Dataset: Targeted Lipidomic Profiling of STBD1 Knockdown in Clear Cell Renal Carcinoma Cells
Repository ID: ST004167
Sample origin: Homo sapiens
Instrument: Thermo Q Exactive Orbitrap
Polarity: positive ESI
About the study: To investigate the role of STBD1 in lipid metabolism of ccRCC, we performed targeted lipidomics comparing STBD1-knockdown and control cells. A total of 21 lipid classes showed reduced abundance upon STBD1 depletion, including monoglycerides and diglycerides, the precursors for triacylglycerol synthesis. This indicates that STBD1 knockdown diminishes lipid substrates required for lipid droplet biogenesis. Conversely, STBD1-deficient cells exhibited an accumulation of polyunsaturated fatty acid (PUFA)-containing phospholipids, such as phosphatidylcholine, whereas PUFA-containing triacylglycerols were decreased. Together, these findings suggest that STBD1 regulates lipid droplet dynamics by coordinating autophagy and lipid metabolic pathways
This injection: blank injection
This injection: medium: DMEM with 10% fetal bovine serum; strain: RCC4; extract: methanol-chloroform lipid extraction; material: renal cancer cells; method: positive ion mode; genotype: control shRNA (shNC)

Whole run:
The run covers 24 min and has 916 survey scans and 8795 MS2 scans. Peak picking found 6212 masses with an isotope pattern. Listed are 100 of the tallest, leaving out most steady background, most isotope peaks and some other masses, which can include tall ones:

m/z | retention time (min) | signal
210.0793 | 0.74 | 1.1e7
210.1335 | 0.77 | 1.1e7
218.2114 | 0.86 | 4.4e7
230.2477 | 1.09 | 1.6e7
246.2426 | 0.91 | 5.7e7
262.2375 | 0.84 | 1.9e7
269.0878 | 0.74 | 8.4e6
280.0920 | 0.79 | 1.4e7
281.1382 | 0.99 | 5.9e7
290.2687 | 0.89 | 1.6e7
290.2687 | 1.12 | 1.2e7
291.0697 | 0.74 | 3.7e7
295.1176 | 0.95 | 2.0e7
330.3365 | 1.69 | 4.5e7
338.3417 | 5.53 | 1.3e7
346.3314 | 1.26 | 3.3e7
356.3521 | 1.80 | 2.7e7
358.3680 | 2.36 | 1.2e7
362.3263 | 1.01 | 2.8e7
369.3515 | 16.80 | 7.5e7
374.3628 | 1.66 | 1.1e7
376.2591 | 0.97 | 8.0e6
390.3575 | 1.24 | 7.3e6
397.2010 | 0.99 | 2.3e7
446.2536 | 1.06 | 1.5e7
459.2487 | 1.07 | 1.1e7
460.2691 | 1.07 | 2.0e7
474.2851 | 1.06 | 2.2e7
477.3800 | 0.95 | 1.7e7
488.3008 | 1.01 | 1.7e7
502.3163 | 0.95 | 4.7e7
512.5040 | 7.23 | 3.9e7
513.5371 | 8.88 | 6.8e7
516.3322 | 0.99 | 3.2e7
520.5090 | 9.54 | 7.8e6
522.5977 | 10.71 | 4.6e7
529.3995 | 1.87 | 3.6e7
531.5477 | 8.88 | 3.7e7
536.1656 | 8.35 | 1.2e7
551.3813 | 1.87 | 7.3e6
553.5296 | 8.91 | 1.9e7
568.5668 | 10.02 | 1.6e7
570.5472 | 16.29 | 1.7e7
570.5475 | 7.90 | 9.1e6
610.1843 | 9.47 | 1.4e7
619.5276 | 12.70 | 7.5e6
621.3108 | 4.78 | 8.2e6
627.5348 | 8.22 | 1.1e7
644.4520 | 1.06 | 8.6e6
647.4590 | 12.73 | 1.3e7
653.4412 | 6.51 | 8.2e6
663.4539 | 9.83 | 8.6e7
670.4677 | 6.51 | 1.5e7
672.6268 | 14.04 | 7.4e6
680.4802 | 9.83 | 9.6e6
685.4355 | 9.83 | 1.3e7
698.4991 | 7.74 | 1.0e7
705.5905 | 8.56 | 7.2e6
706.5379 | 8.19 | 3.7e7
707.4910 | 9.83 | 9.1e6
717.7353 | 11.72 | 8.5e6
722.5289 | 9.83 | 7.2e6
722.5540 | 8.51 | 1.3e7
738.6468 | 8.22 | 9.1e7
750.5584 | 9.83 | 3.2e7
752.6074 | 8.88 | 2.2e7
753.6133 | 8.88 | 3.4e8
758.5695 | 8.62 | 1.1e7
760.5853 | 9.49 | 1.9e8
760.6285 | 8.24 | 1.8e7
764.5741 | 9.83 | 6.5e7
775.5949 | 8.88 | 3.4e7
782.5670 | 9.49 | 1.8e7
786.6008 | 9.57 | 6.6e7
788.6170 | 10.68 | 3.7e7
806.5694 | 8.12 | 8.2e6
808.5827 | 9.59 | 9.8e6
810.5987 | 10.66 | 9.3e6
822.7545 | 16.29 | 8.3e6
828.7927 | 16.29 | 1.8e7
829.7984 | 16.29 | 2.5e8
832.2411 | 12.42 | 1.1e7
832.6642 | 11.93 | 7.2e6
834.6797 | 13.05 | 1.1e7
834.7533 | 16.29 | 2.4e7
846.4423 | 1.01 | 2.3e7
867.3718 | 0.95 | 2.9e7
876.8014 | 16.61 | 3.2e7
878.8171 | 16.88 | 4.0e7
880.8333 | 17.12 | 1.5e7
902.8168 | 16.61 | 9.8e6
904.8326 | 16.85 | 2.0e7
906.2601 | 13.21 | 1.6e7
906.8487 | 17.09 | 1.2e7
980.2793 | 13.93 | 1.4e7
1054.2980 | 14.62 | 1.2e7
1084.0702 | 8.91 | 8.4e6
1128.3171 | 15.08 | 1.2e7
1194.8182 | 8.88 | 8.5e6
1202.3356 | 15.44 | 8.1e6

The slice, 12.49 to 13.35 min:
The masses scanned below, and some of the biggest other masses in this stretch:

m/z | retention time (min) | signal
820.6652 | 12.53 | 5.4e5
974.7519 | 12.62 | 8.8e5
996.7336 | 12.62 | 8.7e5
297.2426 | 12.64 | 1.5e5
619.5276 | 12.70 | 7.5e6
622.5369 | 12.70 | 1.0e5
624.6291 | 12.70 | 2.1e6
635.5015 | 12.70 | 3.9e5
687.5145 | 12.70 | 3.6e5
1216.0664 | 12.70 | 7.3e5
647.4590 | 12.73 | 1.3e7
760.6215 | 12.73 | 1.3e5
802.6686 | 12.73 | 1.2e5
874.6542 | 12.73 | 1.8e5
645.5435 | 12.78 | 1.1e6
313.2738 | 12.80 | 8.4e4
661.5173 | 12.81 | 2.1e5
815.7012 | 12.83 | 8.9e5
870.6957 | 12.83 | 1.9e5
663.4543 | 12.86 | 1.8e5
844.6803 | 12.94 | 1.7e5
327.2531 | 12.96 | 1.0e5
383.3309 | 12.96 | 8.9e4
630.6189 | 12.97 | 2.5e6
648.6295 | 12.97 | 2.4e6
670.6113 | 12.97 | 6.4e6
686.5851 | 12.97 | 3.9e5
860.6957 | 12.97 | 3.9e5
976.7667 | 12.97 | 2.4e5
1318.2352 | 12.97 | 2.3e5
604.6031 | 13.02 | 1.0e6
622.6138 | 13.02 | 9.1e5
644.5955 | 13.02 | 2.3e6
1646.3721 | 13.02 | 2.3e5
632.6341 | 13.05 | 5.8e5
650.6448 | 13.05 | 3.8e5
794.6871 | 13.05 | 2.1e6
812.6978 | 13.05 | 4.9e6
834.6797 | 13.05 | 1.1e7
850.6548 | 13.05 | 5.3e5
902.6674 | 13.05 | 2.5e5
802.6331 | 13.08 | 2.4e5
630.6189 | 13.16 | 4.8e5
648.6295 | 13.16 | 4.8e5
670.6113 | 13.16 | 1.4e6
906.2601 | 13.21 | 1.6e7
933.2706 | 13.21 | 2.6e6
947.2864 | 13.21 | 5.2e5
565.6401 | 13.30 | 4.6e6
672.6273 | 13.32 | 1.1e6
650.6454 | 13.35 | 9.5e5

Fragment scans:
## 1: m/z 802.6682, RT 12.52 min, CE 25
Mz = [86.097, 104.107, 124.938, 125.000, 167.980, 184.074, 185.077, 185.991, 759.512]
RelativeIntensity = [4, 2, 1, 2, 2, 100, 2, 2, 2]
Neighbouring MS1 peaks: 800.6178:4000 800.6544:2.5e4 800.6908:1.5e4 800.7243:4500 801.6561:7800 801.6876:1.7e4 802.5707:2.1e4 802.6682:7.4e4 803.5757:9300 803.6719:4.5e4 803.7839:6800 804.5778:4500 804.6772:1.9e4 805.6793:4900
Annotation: Level 3: PC O-38:1 | C46H92NO7P | [M+H]+.
Annotated peaks:
184.074 C5H15NO4P+

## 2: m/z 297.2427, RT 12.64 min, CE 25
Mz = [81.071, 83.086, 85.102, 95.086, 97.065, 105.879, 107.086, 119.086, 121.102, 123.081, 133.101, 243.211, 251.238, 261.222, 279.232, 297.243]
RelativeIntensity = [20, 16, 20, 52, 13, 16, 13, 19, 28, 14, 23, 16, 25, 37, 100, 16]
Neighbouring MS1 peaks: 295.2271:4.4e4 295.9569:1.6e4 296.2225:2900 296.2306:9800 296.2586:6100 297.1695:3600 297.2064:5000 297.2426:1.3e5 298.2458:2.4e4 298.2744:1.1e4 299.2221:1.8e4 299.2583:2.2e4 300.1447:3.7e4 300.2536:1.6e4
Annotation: Composition C18H33O3+; not identified further. Estimated probability 1.00.
Annotated peaks:
81.071 C6H9+
83.086 C6H11+
85.102 C6H13+
95.086 C7H11+
97.065 C6H9O+
107.086 C8H11+ (C10H22O3 lost)
119.086 C9H11+
121.102 C9H13+ (C9H20O3 lost)
123.081 C8H11O+ (C10H22O2 lost)
133.101 C10H13+
251.238 C17H31O+ (CH2O2 lost)
261.222 C18H29O+ (2 H2O lost)
279.232 C18H31O2+ (H2O lost)
297.243 precursor

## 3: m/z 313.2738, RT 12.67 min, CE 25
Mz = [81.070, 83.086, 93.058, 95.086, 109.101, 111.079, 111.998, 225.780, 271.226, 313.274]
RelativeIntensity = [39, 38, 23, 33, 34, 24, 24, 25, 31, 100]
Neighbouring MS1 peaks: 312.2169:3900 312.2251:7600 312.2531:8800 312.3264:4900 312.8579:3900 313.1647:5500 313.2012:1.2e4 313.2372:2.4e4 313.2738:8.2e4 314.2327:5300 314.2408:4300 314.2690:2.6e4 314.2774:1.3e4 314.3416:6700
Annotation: Composition C19H37O3+; not identified further. Possibly formed in the source. Estimated probability 0.94.
Annotated peaks:
81.070 C6H9+
83.086 C6H11+
95.086 C7H11+
109.101 C8H13+
313.274 precursor

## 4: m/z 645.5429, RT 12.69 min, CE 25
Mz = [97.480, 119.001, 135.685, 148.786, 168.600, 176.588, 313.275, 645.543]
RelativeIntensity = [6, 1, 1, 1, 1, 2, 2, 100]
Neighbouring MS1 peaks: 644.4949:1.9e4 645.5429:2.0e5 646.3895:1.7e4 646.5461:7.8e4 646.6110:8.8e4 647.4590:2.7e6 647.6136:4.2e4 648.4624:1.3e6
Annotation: Composition C39H74NaO5+; not identified further. This scan alone may not settle the call.

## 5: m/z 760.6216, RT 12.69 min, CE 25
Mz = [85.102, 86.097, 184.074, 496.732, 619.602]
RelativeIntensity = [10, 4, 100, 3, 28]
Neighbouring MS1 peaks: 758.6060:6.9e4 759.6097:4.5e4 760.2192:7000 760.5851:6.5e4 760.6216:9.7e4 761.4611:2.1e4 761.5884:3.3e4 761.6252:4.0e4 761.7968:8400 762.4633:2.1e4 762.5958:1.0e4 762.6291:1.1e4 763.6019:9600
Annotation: Composition C43H87NO7P+; not identified further. Estimated probability 1.00. Likely class: Glycerophospholipids.
Annotated peaks:
85.102 C6H13+
86.097 C5H12N+
184.074 C5H15NO4P+

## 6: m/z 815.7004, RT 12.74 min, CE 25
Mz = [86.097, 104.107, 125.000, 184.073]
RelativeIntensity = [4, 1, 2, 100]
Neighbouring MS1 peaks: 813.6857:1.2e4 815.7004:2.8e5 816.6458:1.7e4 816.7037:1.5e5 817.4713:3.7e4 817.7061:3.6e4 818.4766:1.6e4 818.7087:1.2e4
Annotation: [M+H]+ of SM 42:1;O2, C47H95N2O6P. Estimated probability 0.92.
Annotated peaks:
86.097 C5H12N+
184.073 C5H15NO4P+

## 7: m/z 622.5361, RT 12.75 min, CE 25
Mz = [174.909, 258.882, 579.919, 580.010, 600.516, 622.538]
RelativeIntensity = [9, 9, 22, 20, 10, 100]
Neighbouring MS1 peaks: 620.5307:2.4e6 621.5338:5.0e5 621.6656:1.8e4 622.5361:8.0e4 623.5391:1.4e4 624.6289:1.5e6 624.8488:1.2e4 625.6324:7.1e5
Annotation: Likely inorganic or metal-containing ion. Estimated probability 0.65.

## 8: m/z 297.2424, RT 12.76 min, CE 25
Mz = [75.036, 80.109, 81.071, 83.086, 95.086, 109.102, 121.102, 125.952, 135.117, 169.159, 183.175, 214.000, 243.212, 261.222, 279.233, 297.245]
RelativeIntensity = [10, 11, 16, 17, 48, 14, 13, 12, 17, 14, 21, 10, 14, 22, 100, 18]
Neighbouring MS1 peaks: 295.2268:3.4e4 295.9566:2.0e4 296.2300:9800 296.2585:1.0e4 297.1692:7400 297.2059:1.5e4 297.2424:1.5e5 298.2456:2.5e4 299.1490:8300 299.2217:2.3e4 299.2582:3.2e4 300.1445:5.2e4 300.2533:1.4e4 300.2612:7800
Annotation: Composition C18H33O3+; not identified further. Estimated probability 1.00.
Annotated peaks:
81.071 C6H9+
83.086 C6H11+
95.086 C7H11+
109.102 C8H13+ (C10H20O3 lost)
121.102 C9H13+ (C9H20O3 lost)
135.117 C10H15+ (C8H18O3 lost)
169.159 C11H21O+ (C7H12O2 lost)
183.175 C12H23O+ (C6H10O2 lost)
243.212 C18H27+ (3 H2O lost)
261.222 C18H29O+ (2 H2O lost)
279.233 C18H31O2+ (H2O lost)
297.245 precursor

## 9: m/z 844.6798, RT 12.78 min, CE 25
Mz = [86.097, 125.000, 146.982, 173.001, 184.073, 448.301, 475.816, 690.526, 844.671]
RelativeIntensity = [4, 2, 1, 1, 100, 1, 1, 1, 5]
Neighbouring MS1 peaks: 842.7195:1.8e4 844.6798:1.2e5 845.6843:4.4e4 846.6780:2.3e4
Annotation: Level 3: PC 40:1 | C48H94NO8P | [M+H]+.
Annotated peaks:
184.073 C5H15NO4P+

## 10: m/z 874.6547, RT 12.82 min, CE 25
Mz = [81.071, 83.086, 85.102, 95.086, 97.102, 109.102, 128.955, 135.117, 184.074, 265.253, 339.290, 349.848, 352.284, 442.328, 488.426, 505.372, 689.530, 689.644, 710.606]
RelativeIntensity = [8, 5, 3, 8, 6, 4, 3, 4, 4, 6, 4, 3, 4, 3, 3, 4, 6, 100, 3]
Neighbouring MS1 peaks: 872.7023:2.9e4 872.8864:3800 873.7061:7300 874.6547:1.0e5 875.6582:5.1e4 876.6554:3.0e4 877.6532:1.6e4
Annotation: Level 3: PS 42:1 | C48H92NO10P | [M+H]+.
Annotated peaks:
81.071 C6H9+
83.086 C6H11+
95.086 C7H11+
97.102 C7H13+
135.117 C10H15+

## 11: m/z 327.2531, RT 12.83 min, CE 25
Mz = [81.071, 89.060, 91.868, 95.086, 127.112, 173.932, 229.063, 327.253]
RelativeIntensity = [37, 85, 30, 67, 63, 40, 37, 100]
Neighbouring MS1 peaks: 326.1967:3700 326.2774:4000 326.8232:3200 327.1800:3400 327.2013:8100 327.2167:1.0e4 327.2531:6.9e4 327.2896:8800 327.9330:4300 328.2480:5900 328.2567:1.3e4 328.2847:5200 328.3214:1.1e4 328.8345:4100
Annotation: Composition C19H35O4+; not identified further. Estimated probability 0.96.
Annotated peaks:
81.071 C6H9+
95.086 C7H11+
127.112 C8H15O+
327.253 precursor

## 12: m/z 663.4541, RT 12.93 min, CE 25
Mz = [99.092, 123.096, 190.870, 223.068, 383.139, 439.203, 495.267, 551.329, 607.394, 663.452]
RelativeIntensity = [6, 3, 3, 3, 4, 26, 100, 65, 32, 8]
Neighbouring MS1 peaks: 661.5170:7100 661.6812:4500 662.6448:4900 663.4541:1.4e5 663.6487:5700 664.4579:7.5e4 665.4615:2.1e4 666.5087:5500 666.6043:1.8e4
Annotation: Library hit: Tris(2,4-di-tert-butylphenyl)phosphate; C42H63O4P; [M+H]+; CC(C)(C)c1ccc(OP(=O)(Oc2ccc(C(C)(C)C)cc2C(C)(C)C)Oc2ccc(C(C)(C)C)cc2C(C)(C)C)c(C(C)(C)C)c1. Compound class: Organic acids and derivatives / Organic phosphoric acids and derivatives.
Annotated peaks:
495.267 C30H40O4P+ (C12H24 lost)
607.394 C38H56O4P+ (C4H8 lost)
663.452 precursor

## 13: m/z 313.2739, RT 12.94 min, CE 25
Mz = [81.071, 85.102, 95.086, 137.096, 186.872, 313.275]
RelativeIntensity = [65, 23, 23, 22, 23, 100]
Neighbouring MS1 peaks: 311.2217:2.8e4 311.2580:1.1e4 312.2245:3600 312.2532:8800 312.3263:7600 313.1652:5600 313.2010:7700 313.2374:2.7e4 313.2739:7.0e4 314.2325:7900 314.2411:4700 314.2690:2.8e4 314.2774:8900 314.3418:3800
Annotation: Composition C19H37O3+; not identified further. Estimated probability 0.93.
Annotated peaks:
81.071 C6H9+
85.102 C6H13+
95.086 C7H11+
137.096 C9H13O+
313.275 precursor

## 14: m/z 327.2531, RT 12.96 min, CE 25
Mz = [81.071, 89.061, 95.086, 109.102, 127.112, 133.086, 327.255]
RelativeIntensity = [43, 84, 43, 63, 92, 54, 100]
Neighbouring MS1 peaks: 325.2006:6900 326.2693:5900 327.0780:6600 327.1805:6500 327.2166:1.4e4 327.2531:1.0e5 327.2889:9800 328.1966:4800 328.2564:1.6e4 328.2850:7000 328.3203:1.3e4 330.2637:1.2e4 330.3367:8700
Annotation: Composition C19H35O4+; not identified further. Estimated probability 1.00.
Annotated peaks:
81.071 C6H9+
95.086 C7H11+
109.102 C8H13+
127.112 C8H15O+
327.255 precursor

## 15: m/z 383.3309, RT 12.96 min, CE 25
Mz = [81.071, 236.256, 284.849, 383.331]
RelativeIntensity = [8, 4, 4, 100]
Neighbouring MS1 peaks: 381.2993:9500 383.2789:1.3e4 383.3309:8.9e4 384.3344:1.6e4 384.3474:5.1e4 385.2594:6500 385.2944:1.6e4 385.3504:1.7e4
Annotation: Best ion formula, uncertain: C27H43O+. This scan alone may not settle the call. Estimated probability 0.80.
Annotated peaks:
81.071 C6H9+
383.331 precursor
Possible structures for C27H42O [M+H]+ (probability):
26,27-dehydrozymosterol, CC(CCC=C1CC1)C1CCC2C3=C(CCC21C)C1(C)CCC(O)CC1CC3: 0.19
CC(C)=CCCC(C)C1C=CC2C3=C(CCC21C)C1(C)CCC(O)CC1CC3: 0.07
CC(C)CCCC(C)C1CCC2C3C=CC4CC(=O)C=CC4(C)C3CCC12C: 0.05
other: 0.69

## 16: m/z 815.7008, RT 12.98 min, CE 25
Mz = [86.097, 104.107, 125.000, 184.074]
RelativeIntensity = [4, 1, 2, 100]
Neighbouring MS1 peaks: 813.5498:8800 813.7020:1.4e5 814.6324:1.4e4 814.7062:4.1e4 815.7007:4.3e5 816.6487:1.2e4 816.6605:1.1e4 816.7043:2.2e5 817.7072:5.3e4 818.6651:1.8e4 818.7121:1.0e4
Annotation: [M+H]+ of SM 42:1;O2, C47H95N2O6P. Estimated probability 0.92.
Annotated peaks:
184.074 C5H15NO4P+

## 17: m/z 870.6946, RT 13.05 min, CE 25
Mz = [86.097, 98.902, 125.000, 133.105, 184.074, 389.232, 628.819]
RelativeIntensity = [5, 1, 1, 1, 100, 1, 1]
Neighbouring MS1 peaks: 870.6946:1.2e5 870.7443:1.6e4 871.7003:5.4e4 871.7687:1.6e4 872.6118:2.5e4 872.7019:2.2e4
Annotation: PC 42:2, C50H96NO8P, [M+H]+; phosphatidylcholine by its class-specific fragments.
Annotated peaks:
86.097 C5H12N+
184.074 C5H15NO4P+

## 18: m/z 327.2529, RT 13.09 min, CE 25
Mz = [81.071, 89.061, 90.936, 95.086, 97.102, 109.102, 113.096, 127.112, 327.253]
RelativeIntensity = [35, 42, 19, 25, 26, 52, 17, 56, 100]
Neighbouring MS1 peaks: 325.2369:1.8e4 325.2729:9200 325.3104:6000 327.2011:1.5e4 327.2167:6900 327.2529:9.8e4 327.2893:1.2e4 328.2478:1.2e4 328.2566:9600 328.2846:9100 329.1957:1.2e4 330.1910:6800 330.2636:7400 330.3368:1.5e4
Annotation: Composition C19H35O4+; not identified further. Estimated probability 1.00.
Annotated peaks:
81.071 C6H9+
95.086 C7H11+
97.102 C7H13+
109.102 C8H13+
113.096 C7H13O+
127.112 C8H15O+
327.253 precursor

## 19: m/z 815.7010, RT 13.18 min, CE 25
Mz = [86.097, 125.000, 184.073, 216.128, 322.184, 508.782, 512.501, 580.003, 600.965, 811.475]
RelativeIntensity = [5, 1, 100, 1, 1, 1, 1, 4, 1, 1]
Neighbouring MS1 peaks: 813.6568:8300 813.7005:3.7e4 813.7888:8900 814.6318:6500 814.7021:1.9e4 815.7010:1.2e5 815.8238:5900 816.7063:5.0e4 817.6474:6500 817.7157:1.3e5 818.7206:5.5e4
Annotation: Level 3: SM 42:1;O2 | C47H95N2O6P | [M+H]+.
Annotated peaks:
86.097 C5H12N+
184.073 C5H15NO4P+

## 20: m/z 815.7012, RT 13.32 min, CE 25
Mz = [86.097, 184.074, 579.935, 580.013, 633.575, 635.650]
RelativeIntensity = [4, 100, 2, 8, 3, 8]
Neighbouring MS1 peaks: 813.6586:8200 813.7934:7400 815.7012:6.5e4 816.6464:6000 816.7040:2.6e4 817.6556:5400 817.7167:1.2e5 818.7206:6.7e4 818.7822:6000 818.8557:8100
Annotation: sphingomyelin; SM 42:1;O2; C47H95N2O6P; [M+H]+. Only the total of carbons and double bonds is known.
Annotated peaks:
184.074 C5H15NO4P+

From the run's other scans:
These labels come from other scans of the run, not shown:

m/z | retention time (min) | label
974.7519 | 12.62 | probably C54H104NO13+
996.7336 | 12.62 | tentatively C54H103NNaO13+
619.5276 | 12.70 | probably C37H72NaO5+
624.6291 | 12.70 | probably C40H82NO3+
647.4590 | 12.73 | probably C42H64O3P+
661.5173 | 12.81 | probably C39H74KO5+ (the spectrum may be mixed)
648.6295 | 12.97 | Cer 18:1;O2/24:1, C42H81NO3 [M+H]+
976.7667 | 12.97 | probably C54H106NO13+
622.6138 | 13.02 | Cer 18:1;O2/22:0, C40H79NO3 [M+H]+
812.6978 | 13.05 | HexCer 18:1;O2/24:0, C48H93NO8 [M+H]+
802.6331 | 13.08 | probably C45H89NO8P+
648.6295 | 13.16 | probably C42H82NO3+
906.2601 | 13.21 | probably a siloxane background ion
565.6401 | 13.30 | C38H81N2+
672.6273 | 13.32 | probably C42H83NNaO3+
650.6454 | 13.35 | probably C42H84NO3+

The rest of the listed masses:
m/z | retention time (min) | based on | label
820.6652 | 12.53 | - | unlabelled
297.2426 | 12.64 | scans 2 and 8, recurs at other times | C18H33O3+ (perhaps background, or a peak's tail)
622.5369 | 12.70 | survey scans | probably an isotope peak of 619.5276
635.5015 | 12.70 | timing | probably [M+K]+ of the molecule that gives 619.5276 (C37H72O5)
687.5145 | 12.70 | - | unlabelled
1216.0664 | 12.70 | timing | probably [2M+Na]+ of the molecule that gives 619.5276 (C37H72O5)
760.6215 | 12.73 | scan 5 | C43H87NO7P+
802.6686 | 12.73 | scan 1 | PC O-38:1, C46H92NO7P [M+H]+
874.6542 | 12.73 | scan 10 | PS 42:1, C48H92NO10P [M+H]+
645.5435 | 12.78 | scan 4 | probably C39H74NaO5+
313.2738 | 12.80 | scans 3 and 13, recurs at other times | C19H37O3+ (perhaps background, or a peak's tail)
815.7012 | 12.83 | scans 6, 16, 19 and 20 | SM 42:1;O2, C47H95N2O6P [M+H]+
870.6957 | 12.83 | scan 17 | PC 42:2, C50H96NO8P [M+H]+
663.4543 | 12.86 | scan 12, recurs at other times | putatively Tris(2,4-di-tert-butylphenyl)phosphate, C42H63O4P [M+H]+, usually a lab contaminant (perhaps background, or a peak's tail)
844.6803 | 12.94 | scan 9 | PC 40:1, C48H94NO8P [M+H]+
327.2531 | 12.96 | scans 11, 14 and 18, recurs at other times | C19H35O4+ (perhaps background, or a peak's tail)
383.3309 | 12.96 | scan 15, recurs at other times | tentatively C27H43O+ (perhaps background, or a peak's tail)
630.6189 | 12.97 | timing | probably [M+H-H2O]+ of the molecule that gives 648.6295 (Cer 18:1;O2/24:1)
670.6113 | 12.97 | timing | probably [M+Na]+ of the molecule that gives 648.6295 (Cer 18:1;O2/24:1)
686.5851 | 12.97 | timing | probably [M+K]+ of the molecule that gives 648.6295 (Cer 18:1;O2/24:1)
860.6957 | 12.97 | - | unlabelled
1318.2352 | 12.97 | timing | probably [2M+Na]+ of the molecule that gives 648.6295 (Cer 18:1;O2/24:1)
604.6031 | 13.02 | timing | probably [M+H-H2O]+ of the molecule that gives 622.6138 (Cer 18:1;O2/22:0)
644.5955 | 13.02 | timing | probably [M+Na]+ of the molecule that gives 622.6138 (Cer 18:1;O2/22:0)
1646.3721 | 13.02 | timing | probably [2M+Na]+ of the molecule that gives 812.6978 (HexCer 18:1;O2/24:0)
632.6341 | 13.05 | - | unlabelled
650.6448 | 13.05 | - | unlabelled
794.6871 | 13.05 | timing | probably [M+H-H2O]+ of the molecule that gives 812.6978 (HexCer 18:1;O2/24:0)
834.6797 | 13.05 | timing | probably [M+Na]+ of the molecule that gives 812.6978 (HexCer 18:1;O2/24:0)
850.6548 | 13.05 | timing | probably [M+K]+ of the molecule that gives 812.6978 (HexCer 18:1;O2/24:0)
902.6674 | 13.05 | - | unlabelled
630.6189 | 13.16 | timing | probably [M+H-H2O]+ of the molecule that gives 648.6295 (C42H81NO3)
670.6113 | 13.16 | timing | probably [M+Na]+ of the molecule that gives 648.6295 (C42H81NO3)
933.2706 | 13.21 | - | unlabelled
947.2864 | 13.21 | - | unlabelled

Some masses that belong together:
- At 12.70 min, 3 masses probably come from one molecule, C37H72O5: 619.5276 [M+Na]+, 635.5015 [M+K]+ and 1216.0664 [2M+Na]+.
- At 12.97 min, 5 masses probably come from one molecule, Cer 18:1;O2/24:1 (C42H81NO3): 648.6295 [M+H]+, 670.6113 [M+Na]+, 686.5851 [M+K]+, 630.6189 [M+H-H2O]+ and 1318.2352 [2M+Na]+.
- At 13.02 min, 3 masses probably come from one molecule, Cer 18:1;O2/22:0 (C40H79NO3): 622.6138 [M+H]+, 644.5955 [M+Na]+ and 604.6031 [M+H-H2O]+.
- At 13.05 min, 5 masses probably come from one molecule, HexCer 18:1;O2/24:0 (C48H93NO8): 812.6978 [M+H]+, 834.6797 [M+Na]+, 850.6548 [M+K]+, 794.6871 [M+H-H2O]+ and 1646.3721 [2M+Na]+.
- At 13.16 min, 3 masses probably come from one molecule, C42H81NO3: 648.6295 [M+H]+, 670.6113 [M+Na]+ and 630.6189 [M+H-H2O]+.